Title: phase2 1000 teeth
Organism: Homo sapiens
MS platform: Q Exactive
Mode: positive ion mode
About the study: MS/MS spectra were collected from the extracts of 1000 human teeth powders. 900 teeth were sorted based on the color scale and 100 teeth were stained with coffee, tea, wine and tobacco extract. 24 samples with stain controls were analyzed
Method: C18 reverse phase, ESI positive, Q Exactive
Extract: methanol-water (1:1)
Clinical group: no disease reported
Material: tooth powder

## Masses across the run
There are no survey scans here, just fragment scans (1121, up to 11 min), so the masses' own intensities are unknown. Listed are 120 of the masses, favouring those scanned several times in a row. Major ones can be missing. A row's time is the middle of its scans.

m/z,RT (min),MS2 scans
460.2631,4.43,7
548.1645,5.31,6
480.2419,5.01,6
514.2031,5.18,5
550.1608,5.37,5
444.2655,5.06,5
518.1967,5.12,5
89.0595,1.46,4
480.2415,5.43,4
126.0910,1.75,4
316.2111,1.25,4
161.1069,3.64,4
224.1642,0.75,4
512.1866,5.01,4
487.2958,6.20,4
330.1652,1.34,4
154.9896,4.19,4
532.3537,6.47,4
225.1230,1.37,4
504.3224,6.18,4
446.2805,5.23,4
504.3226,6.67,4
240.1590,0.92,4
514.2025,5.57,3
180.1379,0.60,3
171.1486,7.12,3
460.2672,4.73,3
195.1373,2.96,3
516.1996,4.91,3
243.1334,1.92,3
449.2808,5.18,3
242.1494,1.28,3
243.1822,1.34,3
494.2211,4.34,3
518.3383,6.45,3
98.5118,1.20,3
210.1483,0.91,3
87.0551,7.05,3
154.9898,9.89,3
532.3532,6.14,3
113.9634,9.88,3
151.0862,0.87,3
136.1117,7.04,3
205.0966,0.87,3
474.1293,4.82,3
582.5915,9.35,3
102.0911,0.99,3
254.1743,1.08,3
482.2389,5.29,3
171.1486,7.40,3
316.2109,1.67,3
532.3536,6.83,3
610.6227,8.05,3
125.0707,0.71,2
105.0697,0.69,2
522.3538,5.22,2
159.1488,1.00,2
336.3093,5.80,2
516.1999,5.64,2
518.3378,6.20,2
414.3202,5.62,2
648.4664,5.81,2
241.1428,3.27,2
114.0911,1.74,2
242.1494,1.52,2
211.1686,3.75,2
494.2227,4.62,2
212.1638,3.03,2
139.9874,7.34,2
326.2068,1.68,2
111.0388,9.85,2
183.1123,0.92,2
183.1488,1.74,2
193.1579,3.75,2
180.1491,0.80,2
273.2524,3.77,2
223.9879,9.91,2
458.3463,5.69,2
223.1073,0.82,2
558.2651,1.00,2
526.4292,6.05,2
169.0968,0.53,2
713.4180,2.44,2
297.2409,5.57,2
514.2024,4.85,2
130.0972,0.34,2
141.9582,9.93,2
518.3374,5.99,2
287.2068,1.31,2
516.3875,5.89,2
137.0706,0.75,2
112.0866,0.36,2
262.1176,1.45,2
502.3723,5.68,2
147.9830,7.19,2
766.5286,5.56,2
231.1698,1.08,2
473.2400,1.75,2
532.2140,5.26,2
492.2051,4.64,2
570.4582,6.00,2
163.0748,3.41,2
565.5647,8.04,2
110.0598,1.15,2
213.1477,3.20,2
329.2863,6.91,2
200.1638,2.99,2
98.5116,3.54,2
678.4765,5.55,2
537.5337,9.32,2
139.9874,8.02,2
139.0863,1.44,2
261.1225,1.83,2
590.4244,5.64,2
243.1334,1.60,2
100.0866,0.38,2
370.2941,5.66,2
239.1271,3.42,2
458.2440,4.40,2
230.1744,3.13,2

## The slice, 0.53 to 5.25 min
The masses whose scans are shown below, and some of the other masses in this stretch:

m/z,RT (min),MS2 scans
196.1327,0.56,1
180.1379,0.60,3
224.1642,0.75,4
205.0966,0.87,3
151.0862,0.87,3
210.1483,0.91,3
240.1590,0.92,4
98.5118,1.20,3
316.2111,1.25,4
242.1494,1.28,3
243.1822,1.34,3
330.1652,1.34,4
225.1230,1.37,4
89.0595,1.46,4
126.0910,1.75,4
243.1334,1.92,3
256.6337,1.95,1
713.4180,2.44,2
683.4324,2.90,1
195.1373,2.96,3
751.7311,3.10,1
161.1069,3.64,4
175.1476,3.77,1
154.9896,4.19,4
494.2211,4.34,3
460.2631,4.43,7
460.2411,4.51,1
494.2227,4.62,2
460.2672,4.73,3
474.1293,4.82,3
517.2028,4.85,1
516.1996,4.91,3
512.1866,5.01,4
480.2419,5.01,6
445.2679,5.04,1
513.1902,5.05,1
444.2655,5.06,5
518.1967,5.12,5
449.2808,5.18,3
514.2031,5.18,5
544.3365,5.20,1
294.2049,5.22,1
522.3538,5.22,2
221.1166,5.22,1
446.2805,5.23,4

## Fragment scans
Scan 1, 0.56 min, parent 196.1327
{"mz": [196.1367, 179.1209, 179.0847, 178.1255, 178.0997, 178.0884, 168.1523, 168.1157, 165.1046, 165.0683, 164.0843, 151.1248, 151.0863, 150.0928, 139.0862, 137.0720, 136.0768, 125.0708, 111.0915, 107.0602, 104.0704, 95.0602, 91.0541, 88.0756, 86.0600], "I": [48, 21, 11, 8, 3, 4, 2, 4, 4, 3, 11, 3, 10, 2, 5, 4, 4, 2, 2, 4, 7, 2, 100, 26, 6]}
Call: Ion formula probably C11H18NO2+. This ion alone may not settle the call.
Peak formulas, by exact mass:
- 86.0600: C4H8NO+
- 88.0756: C4H10NO+
- 91.0541: C7H7+
- 104.0704: C4H10NO2+ (C7H8 lost)

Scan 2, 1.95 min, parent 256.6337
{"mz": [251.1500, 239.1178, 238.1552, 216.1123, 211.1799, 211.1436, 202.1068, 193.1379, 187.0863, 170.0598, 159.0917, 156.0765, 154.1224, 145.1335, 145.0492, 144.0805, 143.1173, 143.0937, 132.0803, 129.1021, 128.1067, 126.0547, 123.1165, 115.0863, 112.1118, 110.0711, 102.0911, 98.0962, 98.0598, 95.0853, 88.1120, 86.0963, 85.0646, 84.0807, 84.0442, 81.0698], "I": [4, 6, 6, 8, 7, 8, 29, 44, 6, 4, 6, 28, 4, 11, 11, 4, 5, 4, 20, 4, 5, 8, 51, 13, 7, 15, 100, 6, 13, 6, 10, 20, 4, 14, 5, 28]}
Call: Formula: undetermined. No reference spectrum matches.

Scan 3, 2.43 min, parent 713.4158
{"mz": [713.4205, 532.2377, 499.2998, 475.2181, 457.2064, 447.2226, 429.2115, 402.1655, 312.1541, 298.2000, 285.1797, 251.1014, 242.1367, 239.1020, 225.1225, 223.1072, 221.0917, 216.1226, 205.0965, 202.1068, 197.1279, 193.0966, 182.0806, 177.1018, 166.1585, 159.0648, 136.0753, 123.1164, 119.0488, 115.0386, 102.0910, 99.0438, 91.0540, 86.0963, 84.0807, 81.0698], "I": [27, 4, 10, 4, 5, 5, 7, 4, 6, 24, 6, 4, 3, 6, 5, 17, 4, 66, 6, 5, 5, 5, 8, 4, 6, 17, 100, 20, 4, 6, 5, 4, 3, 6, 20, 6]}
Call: Fragments with one fitting formula: 166.1585 C11H20N+, 136.0753 C8H10NO+, 123.1164 C9H15+, 115.0386 C5H7O3+, 102.0910 C5H12NO+, 86.0963 C5H12N+, 84.0807 C5H10N+, 81.0698 C6H9+. Commonly read as 136.0753 (tyrosine immonium), 84.0807 (lysine or pipecolate immonium), though other structures fit. Formula: undetermined. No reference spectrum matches.

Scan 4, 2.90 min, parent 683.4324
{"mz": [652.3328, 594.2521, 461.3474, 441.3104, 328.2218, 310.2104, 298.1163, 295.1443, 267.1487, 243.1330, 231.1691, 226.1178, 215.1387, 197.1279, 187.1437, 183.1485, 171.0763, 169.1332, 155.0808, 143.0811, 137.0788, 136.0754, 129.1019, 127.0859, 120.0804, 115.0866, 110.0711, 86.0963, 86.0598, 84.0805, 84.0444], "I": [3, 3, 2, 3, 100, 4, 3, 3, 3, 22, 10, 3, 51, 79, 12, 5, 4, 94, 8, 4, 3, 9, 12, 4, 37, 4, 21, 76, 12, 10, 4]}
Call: Fragments with one fitting formula: 169.1332 C9H17N2O+, 136.0754 C8H10NO+, 129.1019 C6H13N2O+, 120.0804 C8H10N+, 110.0711 C5H8N3+, 86.0963 C5H12N+, 86.0598 C4H8NO+, 84.0805 C5H10N+. Commonly read as 120.0804 (phenylalanine immonium), 110.0711 (histidine immonium), 86.0963 (leucine or isoleucine immonium), though other structures fit. Formula: undetermined. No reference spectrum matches.

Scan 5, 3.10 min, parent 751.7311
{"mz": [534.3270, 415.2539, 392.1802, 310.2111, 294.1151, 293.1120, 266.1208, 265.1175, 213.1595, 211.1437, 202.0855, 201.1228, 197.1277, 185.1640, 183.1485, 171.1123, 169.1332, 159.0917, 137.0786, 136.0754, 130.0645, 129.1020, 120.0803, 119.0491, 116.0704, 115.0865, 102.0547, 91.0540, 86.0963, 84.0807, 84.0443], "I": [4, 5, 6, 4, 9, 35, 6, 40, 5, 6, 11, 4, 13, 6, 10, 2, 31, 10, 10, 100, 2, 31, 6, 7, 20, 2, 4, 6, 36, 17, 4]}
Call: Fragments with one fitting formula: 169.1332 C9H17N2O+, 159.0917 C10H11N2+, 136.0754 C8H10NO+, 129.1020 C6H13N2O+, 120.0803 C8H10N+, 116.0704 C5H10NO2+, 91.0540 C7H7+, 86.0963 C5H12N+, 84.0807 C5H10N+. Commonly read as 136.0754 (tyrosine immonium), 86.0963 (leucine or isoleucine immonium), 84.0807 (lysine or pipecolate immonium), though other structures fit. Formula: undetermined. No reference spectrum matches.

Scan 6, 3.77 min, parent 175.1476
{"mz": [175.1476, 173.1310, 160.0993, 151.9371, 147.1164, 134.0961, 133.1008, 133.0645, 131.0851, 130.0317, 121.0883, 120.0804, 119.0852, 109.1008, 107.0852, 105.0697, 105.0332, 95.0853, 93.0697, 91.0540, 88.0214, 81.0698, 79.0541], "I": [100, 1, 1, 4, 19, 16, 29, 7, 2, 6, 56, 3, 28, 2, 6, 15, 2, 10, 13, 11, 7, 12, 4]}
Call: Ion formula C13H19+; adduct and structure open.
Peak formulas, by exact mass:
- 79.0541: C6H7+ (C7H12 lost)
- 81.0698: C6H9+ (C7H10 lost)
- 91.0540: C7H7+ (C6H12 lost)
- 93.0697: C7H9+ (C6H10 lost)
- 95.0853: C7H11+ (C6H8 lost)
- 105.0697: C8H9+ (C5H10 lost)
- 107.0852: C8H11+ (C5H8 lost)
- 119.0852: C9H11+ (C4H8 lost)
- 133.1008: C10H13+ (C3H6 lost)
- 147.1164: C11H15+ (C2H4 lost)
- 175.1476: precursor

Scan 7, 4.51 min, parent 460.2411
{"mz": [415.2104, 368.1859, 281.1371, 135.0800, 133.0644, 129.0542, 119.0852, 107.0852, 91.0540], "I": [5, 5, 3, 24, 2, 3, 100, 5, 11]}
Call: Fragments with one fitting formula: 119.0852 C9H11+, 107.0852 C8H11+, 91.0540 C7H7+. Formula: undetermined. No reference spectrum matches.

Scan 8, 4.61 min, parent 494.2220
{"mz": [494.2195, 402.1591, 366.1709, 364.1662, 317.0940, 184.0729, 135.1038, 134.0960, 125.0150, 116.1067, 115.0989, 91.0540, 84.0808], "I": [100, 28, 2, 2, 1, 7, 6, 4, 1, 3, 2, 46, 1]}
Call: Fragments with one fitting formula: 134.0960 C9H12N+, 116.1067 C6H14NO+, 91.0540 C7H7+. Commonly read as 91.0540 (benzyl or tropylium), though other structures fit. Formula: undetermined. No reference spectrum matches.

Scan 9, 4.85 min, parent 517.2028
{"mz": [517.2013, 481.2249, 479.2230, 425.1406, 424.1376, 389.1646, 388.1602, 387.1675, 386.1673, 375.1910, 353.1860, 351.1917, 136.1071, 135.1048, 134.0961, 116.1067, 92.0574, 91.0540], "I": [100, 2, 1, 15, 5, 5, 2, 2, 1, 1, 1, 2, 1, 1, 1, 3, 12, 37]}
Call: Fragments with one fitting formula: 116.1067 C6H14NO+, 91.0540 C7H7+. Commonly read as 91.0540 (benzyl or tropylium), though other structures fit. Formula: undetermined. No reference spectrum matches.

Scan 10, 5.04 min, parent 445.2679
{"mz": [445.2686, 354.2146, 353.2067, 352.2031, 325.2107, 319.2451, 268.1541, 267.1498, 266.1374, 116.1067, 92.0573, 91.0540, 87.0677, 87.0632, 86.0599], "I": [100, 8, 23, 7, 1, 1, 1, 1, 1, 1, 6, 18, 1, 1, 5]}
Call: Formula candidates: C25H37N2O5+ 0.53. Under C25H37N2O5+: peaks explained: 353.2067 C18H29N2O5+, 91.0540 C7H7+, 86.0599 C4H8NO+. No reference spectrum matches.

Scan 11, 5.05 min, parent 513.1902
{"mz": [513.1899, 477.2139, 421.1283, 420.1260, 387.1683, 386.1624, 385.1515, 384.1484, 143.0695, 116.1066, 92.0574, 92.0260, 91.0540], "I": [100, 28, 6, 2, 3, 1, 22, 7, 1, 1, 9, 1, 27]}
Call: Losses from the precursor: HCl to 477.2139, C5H7NO3 to 384.1484. Fragments with one fitting formula: 91.0540 C7H7+. Commonly read as 91.0540 (benzyl or tropylium), though other structures fit. Formula: undetermined. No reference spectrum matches.

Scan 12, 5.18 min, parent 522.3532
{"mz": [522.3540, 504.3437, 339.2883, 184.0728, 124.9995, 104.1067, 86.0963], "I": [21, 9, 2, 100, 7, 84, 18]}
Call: Fragments are those of a lysophosphatidylcholine. Mass fits LPC 18:1, C26H52NO7P, as [M+H]+.
Peak formulas, by exact mass:
- 86.0963: C5H12N+
- 104.1067: C5H14NO+
- 124.9995: C2H6O4P+
- 184.0728: C5H15NO4P+
- 504.3437: C26H51NO6P+ (H2O lost)
- 522.3540: precursor

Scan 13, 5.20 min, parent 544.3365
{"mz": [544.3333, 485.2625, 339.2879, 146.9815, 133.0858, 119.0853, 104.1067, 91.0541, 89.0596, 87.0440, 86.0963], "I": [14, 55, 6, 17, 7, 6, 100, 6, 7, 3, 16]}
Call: Appears at about the same time as scan 12, and together they fit one molecule, C26H52NO7P, as [M+H]+ there and [M+Na]+ here. C26H52NO7P, seen as [M+Na]+: LPC 18:1. Double-bond position and branching are not determined.
Peak formulas, by exact mass:
- 86.0963: C5H12N+
- 104.1067: C5H14NO+
- 146.9815: C2H5NaO4P+
- 485.2625: C23H43NaO7P+ (C3H9N lost)
- 544.3333: precursor

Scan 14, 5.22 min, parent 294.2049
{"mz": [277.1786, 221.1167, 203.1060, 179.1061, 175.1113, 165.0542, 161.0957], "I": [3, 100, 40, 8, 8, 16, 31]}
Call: Ion formula C17H28NO3+; adduct and structure open. Likely class: Benzene and substituted derivatives.
Peak formulas, by exact mass:
- 161.0957: C11H13O+
- 165.0542: C9H9O3+
- 175.1113: C12H15O+
- 179.1061: C11H15O2+
- 221.1167: C13H17O3+ (C4H11N lost)

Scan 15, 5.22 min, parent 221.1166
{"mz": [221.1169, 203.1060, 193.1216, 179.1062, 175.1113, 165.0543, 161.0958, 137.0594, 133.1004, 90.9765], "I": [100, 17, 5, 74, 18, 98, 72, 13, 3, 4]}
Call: Ion formula C13H17O3+; adduct and structure open.
Peak formulas, by exact mass:
- 137.0594: C8H9O2+ (C5H8O lost)
- 161.0958: C11H13O+ (C2H4O2 lost)
- 165.0543: C9H9O3+ (C4H8 lost)
- 175.1113: C12H15O+ (CH2O2 lost)
- 179.1062: C11H15O2+ (C2H2O lost)
- 193.1216: C12H17O2+ (CO lost)
- 203.1060: C13H15O2+ (H2O lost)
- 221.1169: precursor

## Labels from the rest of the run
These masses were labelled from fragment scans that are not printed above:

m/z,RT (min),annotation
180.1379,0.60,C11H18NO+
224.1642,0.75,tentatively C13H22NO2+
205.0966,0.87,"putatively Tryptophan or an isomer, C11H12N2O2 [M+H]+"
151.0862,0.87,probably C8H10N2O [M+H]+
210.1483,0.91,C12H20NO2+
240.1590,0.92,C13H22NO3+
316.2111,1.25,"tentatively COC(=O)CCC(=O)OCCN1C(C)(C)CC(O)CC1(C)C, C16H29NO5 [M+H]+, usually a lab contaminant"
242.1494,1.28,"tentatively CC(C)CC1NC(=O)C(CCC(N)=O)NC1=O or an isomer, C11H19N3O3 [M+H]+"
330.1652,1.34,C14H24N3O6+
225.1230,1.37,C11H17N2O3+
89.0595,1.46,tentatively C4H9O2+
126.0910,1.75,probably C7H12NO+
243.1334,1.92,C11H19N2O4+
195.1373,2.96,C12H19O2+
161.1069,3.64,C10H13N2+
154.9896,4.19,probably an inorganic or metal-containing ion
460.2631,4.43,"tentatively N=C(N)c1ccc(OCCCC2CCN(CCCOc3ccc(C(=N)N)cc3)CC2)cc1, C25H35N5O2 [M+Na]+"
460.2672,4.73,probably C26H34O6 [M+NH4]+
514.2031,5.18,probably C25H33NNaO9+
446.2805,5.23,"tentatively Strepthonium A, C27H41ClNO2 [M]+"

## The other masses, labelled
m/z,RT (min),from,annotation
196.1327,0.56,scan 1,tentatively C11H18NO2+
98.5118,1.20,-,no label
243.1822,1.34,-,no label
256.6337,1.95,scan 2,no label
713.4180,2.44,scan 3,no label
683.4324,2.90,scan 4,no label
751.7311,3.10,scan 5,no label
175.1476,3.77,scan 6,C13H19+
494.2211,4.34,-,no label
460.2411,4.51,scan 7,no label
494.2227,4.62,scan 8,no label
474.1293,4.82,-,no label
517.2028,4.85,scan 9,no label
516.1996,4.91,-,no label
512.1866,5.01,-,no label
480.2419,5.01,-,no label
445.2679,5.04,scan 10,no label
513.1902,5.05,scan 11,no label
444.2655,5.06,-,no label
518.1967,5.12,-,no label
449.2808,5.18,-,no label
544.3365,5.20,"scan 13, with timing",probably [M+Na]+ of the molecule that gives 522.3538 (LPC 18:1)
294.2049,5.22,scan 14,C17H28NO3+
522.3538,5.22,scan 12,"LPC 18:1, C26H52NO7P [M+H]+"
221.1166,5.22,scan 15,C13H17O3+

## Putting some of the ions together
- At 5.22 min, 2 masses probably come from one molecule, LPC 18:1 (C26H52NO7P): 522.3538 [M+H]+ and 544.3365 [M+Na]+.